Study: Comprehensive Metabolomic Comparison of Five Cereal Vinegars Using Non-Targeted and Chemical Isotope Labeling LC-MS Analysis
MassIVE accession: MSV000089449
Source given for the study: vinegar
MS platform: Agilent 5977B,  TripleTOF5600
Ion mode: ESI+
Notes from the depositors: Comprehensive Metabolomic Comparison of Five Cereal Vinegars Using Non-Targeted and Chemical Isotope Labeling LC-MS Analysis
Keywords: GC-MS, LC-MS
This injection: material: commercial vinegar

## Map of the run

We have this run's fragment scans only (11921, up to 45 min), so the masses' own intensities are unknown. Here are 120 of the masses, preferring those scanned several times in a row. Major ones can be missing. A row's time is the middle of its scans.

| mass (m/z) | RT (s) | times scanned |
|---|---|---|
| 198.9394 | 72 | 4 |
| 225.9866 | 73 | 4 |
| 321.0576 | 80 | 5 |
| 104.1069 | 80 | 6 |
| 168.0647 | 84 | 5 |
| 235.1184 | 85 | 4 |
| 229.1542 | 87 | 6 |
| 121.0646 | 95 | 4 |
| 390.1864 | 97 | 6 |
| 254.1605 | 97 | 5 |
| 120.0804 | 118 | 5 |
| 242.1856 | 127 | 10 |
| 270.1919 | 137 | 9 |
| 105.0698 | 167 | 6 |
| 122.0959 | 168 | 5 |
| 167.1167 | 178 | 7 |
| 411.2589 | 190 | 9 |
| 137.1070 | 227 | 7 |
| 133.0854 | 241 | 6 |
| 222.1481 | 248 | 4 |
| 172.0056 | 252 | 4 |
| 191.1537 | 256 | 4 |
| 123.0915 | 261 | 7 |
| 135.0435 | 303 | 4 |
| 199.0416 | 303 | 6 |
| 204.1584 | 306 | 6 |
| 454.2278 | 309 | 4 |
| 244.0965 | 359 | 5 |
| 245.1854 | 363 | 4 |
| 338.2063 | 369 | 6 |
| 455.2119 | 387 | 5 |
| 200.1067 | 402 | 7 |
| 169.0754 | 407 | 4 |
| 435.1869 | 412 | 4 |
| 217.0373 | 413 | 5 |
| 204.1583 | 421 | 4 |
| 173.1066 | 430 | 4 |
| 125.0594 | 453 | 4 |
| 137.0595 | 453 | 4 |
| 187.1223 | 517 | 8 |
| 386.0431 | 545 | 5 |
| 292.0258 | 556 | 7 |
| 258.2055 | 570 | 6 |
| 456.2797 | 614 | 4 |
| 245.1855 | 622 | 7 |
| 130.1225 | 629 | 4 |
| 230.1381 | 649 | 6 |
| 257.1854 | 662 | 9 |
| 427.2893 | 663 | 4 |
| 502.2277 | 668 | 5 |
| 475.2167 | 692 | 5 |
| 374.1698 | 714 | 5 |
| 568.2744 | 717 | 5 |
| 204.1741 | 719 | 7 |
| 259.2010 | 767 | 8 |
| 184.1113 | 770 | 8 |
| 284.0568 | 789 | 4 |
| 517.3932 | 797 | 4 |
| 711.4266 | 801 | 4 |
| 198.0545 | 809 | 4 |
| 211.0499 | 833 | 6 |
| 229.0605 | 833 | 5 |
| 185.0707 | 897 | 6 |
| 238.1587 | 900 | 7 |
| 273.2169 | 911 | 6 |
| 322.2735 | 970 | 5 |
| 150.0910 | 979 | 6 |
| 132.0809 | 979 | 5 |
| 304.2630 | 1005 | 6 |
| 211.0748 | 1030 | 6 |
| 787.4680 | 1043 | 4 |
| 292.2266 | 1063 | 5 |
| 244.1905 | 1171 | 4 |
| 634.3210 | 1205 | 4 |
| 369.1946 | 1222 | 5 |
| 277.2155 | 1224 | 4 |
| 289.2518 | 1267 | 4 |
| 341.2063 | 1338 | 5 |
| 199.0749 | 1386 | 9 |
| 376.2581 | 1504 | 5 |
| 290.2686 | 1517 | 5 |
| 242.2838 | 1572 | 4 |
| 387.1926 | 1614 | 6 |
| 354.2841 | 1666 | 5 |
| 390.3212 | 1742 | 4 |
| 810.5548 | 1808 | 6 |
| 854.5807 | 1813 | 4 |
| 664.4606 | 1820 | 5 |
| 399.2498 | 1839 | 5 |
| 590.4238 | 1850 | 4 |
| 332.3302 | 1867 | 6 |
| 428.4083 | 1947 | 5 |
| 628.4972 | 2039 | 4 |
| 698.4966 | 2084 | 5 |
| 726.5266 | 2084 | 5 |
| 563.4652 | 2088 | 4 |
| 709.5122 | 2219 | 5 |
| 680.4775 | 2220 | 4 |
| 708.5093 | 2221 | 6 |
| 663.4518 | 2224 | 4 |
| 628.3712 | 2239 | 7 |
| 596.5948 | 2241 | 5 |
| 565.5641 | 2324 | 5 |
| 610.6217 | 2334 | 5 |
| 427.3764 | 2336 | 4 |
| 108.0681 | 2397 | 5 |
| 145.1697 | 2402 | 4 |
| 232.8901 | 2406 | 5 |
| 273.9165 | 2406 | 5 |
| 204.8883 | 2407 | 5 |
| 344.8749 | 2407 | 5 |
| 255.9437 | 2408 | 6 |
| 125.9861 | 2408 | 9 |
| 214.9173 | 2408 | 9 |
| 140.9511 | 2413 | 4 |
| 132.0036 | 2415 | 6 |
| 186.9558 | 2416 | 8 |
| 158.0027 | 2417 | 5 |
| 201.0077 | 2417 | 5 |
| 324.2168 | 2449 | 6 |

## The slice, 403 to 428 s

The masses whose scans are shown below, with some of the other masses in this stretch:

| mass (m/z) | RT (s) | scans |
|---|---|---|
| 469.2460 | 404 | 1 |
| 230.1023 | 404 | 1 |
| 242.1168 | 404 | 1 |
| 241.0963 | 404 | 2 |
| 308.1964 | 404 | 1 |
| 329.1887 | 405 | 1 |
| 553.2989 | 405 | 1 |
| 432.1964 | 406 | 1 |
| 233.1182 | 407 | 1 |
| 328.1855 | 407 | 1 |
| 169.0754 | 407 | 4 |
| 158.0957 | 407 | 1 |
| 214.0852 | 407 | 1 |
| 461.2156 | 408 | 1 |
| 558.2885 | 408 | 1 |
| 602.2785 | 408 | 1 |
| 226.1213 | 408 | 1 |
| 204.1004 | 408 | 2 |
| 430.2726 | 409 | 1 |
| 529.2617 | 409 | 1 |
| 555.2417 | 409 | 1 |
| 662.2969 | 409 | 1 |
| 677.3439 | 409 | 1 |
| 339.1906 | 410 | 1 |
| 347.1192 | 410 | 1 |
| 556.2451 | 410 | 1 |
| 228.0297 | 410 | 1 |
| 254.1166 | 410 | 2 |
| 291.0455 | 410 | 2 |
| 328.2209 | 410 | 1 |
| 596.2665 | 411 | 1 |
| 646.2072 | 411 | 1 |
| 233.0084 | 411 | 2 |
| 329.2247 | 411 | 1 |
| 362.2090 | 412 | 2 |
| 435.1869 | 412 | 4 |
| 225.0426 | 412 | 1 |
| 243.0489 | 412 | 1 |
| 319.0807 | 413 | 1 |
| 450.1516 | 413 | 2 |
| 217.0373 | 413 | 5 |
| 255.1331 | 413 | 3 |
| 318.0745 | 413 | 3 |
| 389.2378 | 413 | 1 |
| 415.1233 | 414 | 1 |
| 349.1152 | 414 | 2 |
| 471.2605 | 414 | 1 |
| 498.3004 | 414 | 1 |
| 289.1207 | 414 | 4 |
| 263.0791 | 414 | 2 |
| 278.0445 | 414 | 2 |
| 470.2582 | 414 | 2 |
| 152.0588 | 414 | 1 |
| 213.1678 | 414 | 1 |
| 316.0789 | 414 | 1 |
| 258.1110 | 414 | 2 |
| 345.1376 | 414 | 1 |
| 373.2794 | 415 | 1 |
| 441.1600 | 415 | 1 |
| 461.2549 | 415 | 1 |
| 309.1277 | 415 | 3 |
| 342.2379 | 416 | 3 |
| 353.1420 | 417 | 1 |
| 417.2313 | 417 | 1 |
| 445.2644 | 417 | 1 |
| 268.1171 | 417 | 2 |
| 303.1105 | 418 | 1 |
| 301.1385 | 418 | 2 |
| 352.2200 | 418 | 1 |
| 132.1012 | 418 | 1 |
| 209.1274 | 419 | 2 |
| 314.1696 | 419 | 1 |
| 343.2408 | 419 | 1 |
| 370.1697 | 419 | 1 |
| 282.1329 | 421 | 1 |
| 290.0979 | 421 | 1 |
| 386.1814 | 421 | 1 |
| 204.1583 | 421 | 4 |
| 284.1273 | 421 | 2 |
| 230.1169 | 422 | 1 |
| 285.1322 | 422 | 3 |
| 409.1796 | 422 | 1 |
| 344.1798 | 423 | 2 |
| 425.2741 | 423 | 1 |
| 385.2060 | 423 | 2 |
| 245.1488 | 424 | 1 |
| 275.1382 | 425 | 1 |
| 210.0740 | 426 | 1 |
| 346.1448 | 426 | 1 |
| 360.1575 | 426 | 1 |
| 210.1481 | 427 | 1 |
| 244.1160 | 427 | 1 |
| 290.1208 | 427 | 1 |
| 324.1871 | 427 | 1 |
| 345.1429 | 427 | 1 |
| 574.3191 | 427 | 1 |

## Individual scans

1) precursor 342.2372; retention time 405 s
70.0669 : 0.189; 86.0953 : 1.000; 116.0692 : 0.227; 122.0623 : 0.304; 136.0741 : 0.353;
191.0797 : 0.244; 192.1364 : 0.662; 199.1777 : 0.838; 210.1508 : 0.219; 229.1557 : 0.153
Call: Ion formula C17H32N3O4+; adduct and structure open. A better scan would help confirm this.

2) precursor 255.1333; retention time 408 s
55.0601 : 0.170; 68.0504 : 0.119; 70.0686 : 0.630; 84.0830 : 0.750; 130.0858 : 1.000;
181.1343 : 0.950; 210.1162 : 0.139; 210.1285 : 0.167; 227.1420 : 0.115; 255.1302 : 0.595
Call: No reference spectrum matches. Formula: undetermined. Mass differences fit C2H2O3 to 181.1343. By mass alone: 68.0504 C4H6N+.

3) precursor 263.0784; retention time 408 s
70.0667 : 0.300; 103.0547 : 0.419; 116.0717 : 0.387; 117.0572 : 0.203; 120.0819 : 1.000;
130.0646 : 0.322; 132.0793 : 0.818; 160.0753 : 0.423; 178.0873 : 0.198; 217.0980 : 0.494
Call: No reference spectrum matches. Formula: undetermined. By mass alone: 130.0646 C9H8N+, 120.0819 C8H10N+, 116.0717 C5H10NO2+, 103.0547 C8H7+. Commonly read as 130.0646 (indole methylene), 120.0819 (phenylalanine immonium), though other structures fit.

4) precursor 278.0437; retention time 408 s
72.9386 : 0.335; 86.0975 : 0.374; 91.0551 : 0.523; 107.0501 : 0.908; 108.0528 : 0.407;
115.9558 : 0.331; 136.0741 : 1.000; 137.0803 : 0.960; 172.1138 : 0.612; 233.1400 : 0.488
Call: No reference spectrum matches. Tentative formulas, best first: C8H12N3O6S+, score 0.10. By mass alone: 107.0501 C7H7O+, 91.0551 C7H7+, 86.0975 C5H12N+. Commonly read as 91.0551 (benzyl or tropylium), 86.0975 (leucine or isoleucine immonium), though other structures fit.

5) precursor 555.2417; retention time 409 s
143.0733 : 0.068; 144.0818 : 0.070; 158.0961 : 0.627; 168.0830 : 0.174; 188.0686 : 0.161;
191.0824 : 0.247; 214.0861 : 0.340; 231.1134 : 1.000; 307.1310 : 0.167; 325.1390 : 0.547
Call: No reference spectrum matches. Formula: undetermined. By mass alone: 158.0961 C11H12N+, 144.0818 C10H10N+.

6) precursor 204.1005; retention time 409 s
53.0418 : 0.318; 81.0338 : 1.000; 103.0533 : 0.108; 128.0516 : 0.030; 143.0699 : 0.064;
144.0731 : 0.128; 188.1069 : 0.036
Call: Ion formula C12H14NO2+; adduct and structure open. Estimated probability 0.98.
Assigned peaks:
- 81.0338 = C5H5O+ (C7H9NO lost)
- 103.0533 = C8H7+ (C4H7NO2 lost)

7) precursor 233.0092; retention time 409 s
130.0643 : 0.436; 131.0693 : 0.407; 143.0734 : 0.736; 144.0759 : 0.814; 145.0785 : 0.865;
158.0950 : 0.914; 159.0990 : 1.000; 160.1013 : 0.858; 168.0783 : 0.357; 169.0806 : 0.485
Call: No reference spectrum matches. Formula: undetermined.

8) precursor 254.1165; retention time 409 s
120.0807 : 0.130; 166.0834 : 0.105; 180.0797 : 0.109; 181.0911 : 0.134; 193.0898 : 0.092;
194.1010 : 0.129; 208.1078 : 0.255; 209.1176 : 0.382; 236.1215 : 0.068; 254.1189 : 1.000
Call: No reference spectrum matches. Formula: undetermined. By mass alone: 120.0807 C8H10N+. Commonly read as 120.0807 (phenylalanine immonium), though other structures fit.

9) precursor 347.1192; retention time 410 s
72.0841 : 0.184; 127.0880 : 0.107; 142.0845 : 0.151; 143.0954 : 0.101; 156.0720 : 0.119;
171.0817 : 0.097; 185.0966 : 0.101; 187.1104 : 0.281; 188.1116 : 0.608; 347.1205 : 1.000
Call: Ion formula C15H20N2NaO6+; adduct and structure open. Another ion of the same compound would help confirm this.

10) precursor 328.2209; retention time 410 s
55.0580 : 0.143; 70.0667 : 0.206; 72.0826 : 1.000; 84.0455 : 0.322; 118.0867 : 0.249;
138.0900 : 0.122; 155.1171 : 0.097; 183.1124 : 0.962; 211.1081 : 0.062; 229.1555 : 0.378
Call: Likely formula C16H29N3O4 ([M+H]+, ion C16H30N3O4+). Estimated probability 0.96. Class: Carboxylic acids and derivatives.
Assigned peaks:
- 84.0455 = C4H6NO+
- 118.0867 = C5H12NO2+
- 155.1171 = C8H15N2O+ (C8H15NO3 lost)
- 183.1124 = C9H15N2O2+ (C7H15NO2 lost)
- 211.1081 = C10H15N2O3+ (C6H15NO lost)
- 229.1555 = C11H21N2O3+ (C5H9NO lost)

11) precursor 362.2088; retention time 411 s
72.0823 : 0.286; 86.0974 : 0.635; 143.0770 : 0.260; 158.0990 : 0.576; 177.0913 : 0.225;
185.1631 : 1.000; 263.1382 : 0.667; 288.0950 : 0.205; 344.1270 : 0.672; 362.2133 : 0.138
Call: Likely formula C16H31N3O4S ([M+H]+, ion C16H32N3O4S+).

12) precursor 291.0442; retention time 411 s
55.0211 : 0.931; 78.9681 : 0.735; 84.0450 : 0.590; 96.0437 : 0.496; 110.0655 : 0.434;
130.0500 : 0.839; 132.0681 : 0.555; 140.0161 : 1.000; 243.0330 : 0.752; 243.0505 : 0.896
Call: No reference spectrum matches. Formula: undetermined. By mass alone: 130.0500 C5H8NO3+, 84.0450 C4H6NO+. Commonly read as 84.0450 (glutamate or glutamine fragment), though other structures fit.

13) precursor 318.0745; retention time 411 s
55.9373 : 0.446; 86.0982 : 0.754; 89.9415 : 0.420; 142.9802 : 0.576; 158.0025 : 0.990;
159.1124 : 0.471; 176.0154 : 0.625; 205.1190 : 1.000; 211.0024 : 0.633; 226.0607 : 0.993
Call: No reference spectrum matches. Formula: undetermined.

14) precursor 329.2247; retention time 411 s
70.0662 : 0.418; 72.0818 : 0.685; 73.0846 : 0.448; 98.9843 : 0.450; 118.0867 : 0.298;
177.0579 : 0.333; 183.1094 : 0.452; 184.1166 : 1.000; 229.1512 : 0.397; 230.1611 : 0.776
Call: Ion formula C16H30N3O4+; adduct and structure open. What was isolated is the M+1 isotope of that ion.

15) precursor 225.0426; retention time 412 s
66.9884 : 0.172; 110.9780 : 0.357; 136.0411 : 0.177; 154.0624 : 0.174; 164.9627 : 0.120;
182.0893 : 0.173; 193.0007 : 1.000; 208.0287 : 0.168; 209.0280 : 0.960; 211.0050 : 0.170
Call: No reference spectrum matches. Formula: undetermined.

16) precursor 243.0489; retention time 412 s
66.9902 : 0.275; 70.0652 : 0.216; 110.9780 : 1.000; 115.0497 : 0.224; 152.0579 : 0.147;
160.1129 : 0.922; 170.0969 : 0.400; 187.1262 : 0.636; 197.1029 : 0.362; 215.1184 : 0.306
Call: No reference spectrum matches. Formula: undetermined.

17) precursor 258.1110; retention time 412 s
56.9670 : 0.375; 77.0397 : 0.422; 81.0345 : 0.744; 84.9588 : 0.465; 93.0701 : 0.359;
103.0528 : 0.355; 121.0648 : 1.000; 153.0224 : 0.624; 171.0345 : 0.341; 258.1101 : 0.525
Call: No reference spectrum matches. Formula: undetermined. By mass alone: 93.0701 C7H9+, 81.0345 C5H5O+, 77.0397 C6H5+.

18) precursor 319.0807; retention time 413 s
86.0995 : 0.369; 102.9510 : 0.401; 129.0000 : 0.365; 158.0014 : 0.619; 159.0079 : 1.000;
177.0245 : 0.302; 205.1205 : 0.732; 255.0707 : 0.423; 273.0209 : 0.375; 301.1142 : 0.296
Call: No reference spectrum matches. Formula: undetermined.

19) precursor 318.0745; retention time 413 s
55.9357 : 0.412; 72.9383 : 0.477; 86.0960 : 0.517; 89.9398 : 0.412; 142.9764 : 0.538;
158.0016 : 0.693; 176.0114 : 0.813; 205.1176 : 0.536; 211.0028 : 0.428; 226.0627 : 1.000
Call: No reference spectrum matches. Formula: undetermined. By mass alone: 86.0960 C5H12N+. Commonly read as 86.0960 (leucine or isoleucine immonium), though other structures fit.

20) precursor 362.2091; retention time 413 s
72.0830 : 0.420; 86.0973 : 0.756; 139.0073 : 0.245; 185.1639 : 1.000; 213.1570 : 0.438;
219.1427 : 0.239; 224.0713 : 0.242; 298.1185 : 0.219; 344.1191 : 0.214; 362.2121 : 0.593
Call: Best ion formula, uncertain: C16H32N3O4S+. Estimated probability 0.57.
Assigned peaks:
- 86.0973 = C5H12N+
- 185.1639 = C10H21N2O+ (C6H11NO3S lost)
- 219.1427 = C11H23O2S+ (C5H9N3O2 lost)
- 224.0713 = C6H14N3O4S+ (C10H18 lost)
- 362.2121 = C16H32N3O4S+ precursor
Candidates for C16H31N3O4S [M+H]+, with the chance of each:
- 0.13 Val-Ile-Met, CCC(C)C(NC(=O)C(N)C(C)C)C(=O)NC(CCSC)C(=O)O
- 0.11 Val-Leu-Met, CSCCC(NC(=O)C(CC(C)C)NC(=O)C(N)C(C)C)C(=O)O
- 0.07 Leu-Val-Met, CSCCC(NC(=O)C(NC(=O)C(N)CC(C)C)C(C)C)C(=O)O
- 0.06 Ile-Val-Met, CCC(C)C(N)C(=O)NC(C(=O)NC(CCSC)C(=O)O)C(C)C
- 0.63 something else

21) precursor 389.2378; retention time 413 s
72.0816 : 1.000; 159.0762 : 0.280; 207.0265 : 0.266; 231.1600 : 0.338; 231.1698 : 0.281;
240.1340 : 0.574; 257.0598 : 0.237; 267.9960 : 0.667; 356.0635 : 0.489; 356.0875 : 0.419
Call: Best ion formula, uncertain: C17H33N4O6+. Estimated probability 0.51.
Assigned peaks:
- 72.0816 = C4H10N+
- 159.0762 = C6H11N2O3+
- 231.1600 = C12H23O4+ (C5H10N4O2 lost)
- 231.1698 = C11H23N2O3+ (C6H10N2O3 lost)
- 240.1340 = C11H18N3O3+ (C6H15NO3 lost)

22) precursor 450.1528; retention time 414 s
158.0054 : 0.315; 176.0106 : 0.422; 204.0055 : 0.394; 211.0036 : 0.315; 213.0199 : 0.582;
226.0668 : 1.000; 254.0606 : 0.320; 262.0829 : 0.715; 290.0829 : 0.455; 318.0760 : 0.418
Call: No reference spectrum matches. Formula: undetermined.

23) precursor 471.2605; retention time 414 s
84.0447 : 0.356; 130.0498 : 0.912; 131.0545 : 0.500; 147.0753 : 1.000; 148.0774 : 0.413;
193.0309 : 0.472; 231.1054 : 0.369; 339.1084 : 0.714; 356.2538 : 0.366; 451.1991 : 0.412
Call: Best ion formula, uncertain: C21H36N5O7+. What was isolated is the M+1 isotope of that ion. Estimated probability 0.70.

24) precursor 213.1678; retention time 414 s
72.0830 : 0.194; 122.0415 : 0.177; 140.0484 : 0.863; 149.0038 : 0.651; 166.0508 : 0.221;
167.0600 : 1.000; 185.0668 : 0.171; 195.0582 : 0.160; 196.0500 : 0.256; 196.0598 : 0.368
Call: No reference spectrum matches. Formula: undetermined.

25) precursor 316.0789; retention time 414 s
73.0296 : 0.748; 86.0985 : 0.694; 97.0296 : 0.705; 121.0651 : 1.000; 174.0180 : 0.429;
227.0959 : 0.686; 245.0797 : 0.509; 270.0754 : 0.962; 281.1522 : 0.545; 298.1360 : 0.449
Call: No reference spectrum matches. Tentative formulas, best first: C16H14NO6+, score 0.33; C14H15NNaO6+, score 0.08. Mass differences fit CH2O2 to 270.0754. By mass alone: 97.0296 C5H5O2+, 73.0296 C3H5O2+.

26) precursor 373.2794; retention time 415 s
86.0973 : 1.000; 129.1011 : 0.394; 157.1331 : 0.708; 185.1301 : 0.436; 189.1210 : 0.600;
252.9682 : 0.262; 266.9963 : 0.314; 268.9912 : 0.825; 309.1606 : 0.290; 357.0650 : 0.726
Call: Best ion formula, uncertain: C18H37N4O4+. This spectrum alone may not be enough to confirm it. Much of the strong signal is not assigned to this ion.

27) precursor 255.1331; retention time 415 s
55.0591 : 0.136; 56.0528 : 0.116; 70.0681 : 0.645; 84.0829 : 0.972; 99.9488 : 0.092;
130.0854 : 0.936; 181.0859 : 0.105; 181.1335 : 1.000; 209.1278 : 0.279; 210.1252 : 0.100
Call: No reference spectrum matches. Formula: undetermined. Mass differences fit CH2O2 to 209.1278, C2H2O3 to 181.1335.

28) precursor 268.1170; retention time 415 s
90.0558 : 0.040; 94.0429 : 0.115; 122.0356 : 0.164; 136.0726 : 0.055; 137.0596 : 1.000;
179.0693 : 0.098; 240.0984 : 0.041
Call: Ion formula C13H18NO5+; adduct and structure open. Estimated probability 1.00. Class: Carboxylic acids and derivatives.
Assigned peaks:
- 122.0356 = C7H6O2+•
- 137.0596 = C8H9O2+ (C5H9NO3 lost)
- 179.0693 = C10H11O3+ (C3H7NO2 lost)

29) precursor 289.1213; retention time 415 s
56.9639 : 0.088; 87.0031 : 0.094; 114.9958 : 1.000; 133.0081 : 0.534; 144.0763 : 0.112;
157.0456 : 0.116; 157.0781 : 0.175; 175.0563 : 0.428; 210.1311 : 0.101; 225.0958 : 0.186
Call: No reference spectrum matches. Formula: undetermined.

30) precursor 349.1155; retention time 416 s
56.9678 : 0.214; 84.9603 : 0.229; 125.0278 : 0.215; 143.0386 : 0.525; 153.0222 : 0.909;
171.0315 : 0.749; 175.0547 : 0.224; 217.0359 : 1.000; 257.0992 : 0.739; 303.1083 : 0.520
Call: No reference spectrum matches. Tentative formulas, best first: C18H16F3N2O2+, score 0.32.

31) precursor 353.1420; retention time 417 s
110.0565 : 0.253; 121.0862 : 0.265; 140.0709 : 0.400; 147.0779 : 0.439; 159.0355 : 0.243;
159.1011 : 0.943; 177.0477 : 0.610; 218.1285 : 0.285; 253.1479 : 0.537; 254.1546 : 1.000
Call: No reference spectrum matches. Formula: undetermined. By mass alone: 121.0862 C5H13O3+.

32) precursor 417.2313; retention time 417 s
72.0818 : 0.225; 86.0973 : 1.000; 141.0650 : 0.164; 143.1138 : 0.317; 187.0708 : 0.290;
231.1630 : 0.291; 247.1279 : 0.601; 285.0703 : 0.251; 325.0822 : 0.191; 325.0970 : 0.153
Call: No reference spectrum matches. Formula: undetermined. By mass alone: 86.0973 C5H12N+, 72.0818 C4H10N+. Commonly read as 86.0973 (leucine or isoleucine immonium), though other structures fit.

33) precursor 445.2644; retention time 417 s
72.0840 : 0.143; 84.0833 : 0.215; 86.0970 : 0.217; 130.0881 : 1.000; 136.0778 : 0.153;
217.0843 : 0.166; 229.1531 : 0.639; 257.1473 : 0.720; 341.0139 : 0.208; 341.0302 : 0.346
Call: Best ion formula, uncertain: C20H37N4O7+. This spectrum alone may not be enough to confirm it.

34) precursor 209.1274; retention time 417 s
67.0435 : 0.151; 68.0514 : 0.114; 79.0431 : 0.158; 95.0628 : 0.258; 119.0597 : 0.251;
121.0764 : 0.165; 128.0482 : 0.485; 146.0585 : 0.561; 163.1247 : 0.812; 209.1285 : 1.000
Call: Best ion formula, uncertain: C11H17N2O2+. This spectrum alone may not be enough to confirm it.

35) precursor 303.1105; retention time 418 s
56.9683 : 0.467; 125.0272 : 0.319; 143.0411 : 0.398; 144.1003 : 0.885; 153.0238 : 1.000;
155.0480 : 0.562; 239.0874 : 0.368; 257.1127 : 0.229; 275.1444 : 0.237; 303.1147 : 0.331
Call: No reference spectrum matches. Formula: undetermined.

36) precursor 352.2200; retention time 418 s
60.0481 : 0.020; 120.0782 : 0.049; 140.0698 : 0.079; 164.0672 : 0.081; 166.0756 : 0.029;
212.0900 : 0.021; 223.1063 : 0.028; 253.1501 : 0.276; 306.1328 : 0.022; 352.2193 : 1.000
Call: Ion formula C16H31N3NaO4+; adduct and structure open. Another ion of the same compound would help confirm this.

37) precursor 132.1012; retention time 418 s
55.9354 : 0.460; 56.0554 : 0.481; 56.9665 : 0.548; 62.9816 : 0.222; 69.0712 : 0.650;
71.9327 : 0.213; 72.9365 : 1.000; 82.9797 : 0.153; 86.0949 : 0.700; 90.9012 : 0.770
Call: Ion formula C6H14NO2+; adduct and structure open. Much of the strong signal is not assigned to this ion.

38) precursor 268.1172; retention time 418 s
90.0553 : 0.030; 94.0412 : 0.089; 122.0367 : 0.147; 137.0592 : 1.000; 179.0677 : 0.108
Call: Ion formula C13H18NO5+; adduct and structure open. Estimated probability 1.00. Class: Carboxylic acids and derivatives.
Assigned peaks:
- 122.0367 = C7H6O2+•
- 137.0592 = C8H9O2+ (C5H9NO3 lost)

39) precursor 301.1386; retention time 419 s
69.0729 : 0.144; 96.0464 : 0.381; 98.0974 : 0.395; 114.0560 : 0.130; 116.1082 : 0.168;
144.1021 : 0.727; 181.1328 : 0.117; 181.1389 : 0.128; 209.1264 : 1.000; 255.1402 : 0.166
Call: Likely formula C13H20N2O6 ([M+H]+, ion C13H21N2O6+).

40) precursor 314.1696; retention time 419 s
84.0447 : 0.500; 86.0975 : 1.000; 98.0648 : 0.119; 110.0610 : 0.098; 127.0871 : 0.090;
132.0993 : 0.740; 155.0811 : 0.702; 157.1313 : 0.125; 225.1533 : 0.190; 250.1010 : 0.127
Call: Likely formula C14H23N3O5 ([M+H]+, ion C14H24N3O5+). Estimated probability 0.80. Class: Carboxylic acids and derivatives.
Assigned peaks:
- 84.0447 = C4H6NO+
- 86.0975 = C5H12N+
- 110.0610 = C6H8NO+
- 127.0871 = C6H11N2O+ (C8H13NO4 lost)
- 155.0811 = C7H11N2O2+ (C7H13NO3 lost)

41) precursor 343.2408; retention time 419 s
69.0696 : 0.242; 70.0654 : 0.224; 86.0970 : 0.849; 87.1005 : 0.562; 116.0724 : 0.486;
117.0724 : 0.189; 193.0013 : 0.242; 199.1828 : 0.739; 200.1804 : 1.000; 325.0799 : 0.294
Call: Ion formula C17H32N3O4+; adduct and structure open. What was isolated is the M+1 isotope of that ion.

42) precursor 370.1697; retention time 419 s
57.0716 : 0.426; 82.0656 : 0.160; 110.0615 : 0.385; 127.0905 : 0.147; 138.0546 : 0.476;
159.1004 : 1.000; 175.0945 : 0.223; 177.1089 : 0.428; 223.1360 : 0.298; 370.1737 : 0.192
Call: Best ion formula, uncertain: C14H28NO10+. A better scan would help confirm this.

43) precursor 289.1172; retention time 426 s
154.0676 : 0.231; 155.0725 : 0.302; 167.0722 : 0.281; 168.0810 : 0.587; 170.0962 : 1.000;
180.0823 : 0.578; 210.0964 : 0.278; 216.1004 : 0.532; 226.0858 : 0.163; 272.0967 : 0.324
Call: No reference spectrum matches. Formula: undetermined. By mass alone: 170.0962 C12H12N+.

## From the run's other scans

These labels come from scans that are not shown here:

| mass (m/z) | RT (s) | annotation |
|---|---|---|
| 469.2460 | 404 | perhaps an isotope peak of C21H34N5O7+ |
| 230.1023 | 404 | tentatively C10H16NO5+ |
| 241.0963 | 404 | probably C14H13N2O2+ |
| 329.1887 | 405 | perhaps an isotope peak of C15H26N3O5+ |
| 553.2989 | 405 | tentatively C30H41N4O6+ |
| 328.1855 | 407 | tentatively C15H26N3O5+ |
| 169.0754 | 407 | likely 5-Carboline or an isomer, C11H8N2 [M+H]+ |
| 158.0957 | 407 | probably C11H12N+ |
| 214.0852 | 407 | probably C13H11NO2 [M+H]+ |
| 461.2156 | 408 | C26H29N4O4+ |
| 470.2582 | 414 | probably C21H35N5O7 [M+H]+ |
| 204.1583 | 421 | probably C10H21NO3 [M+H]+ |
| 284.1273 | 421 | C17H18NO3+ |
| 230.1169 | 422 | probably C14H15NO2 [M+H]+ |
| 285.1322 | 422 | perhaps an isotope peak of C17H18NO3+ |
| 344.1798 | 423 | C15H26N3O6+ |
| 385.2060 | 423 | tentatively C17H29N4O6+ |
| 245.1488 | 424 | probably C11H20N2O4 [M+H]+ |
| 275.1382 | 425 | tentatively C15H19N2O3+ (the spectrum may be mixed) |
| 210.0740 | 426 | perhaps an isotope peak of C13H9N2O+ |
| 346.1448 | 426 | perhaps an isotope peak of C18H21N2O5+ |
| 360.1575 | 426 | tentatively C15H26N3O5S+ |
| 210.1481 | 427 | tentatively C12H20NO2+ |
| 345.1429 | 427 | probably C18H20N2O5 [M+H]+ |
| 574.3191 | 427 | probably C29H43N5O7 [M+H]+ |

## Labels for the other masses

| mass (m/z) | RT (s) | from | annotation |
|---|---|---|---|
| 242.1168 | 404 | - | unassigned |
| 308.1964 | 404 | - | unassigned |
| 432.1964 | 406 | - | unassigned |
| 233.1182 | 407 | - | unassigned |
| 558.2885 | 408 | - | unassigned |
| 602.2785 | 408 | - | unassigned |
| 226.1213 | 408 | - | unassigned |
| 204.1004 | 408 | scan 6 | C12H14NO2+ |
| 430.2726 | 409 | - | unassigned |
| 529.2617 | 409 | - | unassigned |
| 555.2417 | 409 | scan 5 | unassigned |
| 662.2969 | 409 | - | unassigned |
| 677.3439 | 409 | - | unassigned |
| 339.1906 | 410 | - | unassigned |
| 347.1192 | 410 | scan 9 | probably C15H20N2NaO6+ |
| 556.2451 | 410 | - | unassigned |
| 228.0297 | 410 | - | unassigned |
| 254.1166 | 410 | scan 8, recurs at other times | unassigned (perhaps background, or a peak's tail) |
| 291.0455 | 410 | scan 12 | unassigned |
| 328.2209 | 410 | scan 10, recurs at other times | probably C16H29N3O4 [M+H]+ (perhaps background, or a peak's tail) |
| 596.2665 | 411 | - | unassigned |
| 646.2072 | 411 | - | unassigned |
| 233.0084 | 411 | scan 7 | unassigned |
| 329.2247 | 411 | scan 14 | perhaps an isotope peak of C16H30N3O4+ |
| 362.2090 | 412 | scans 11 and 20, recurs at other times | probably C16H31N3O4S [M+H]+ (perhaps background, or a peak's tail) |
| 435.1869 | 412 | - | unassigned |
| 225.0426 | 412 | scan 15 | unassigned |
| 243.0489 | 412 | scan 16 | unassigned |
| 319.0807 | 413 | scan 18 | unassigned |
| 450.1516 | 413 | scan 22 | unassigned |
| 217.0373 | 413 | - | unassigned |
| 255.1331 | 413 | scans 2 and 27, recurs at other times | unassigned (perhaps background, or a peak's tail) |
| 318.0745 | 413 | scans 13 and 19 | unassigned |
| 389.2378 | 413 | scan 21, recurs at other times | tentatively C17H33N4O6+ (perhaps background, or a peak's tail) |
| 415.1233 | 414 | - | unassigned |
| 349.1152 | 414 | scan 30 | unassigned |
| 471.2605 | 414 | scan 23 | perhaps an isotope peak of C21H36N5O7+ |
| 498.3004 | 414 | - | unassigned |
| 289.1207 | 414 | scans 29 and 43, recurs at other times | unassigned (perhaps background, or a peak's tail) |
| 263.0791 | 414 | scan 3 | unassigned |
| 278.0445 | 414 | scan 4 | unassigned |
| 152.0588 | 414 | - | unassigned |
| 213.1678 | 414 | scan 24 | unassigned |
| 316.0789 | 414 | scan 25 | unassigned |
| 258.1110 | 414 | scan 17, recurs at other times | unassigned (perhaps background, or a peak's tail) |
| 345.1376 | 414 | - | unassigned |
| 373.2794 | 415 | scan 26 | tentatively C18H37N4O4+ (the spectrum may be mixed) |
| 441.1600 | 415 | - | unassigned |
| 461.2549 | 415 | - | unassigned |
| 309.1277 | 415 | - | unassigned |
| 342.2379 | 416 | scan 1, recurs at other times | probably C17H32N3O4+ (perhaps background, or a peak's tail) |
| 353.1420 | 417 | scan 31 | unassigned |
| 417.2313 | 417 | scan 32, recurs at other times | unassigned (perhaps background, or a peak's tail) |
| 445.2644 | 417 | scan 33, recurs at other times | tentatively C20H37N4O7+ (perhaps background, or a peak's tail) |
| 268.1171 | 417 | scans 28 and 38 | C13H18NO5+ |
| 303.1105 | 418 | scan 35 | unassigned |
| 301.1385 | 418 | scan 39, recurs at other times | probably C13H20N2O6 [M+H]+ (perhaps background, or a peak's tail) |
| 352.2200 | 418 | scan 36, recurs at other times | probably C16H31N3NaO4+ (perhaps background, or a peak's tail) |
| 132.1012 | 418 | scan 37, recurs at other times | probably C6H14NO2+ (the spectrum may be mixed) (perhaps background, or a peak's tail) |
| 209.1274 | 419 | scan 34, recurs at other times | tentatively C11H17N2O2+ (perhaps background, or a peak's tail) |
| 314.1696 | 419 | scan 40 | probably C14H23N3O5 [M+H]+ |
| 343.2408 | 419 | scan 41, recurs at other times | perhaps an isotope peak of C17H32N3O4+ (perhaps background, or a peak's tail) |
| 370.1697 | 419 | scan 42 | tentatively C14H28NO10+ |
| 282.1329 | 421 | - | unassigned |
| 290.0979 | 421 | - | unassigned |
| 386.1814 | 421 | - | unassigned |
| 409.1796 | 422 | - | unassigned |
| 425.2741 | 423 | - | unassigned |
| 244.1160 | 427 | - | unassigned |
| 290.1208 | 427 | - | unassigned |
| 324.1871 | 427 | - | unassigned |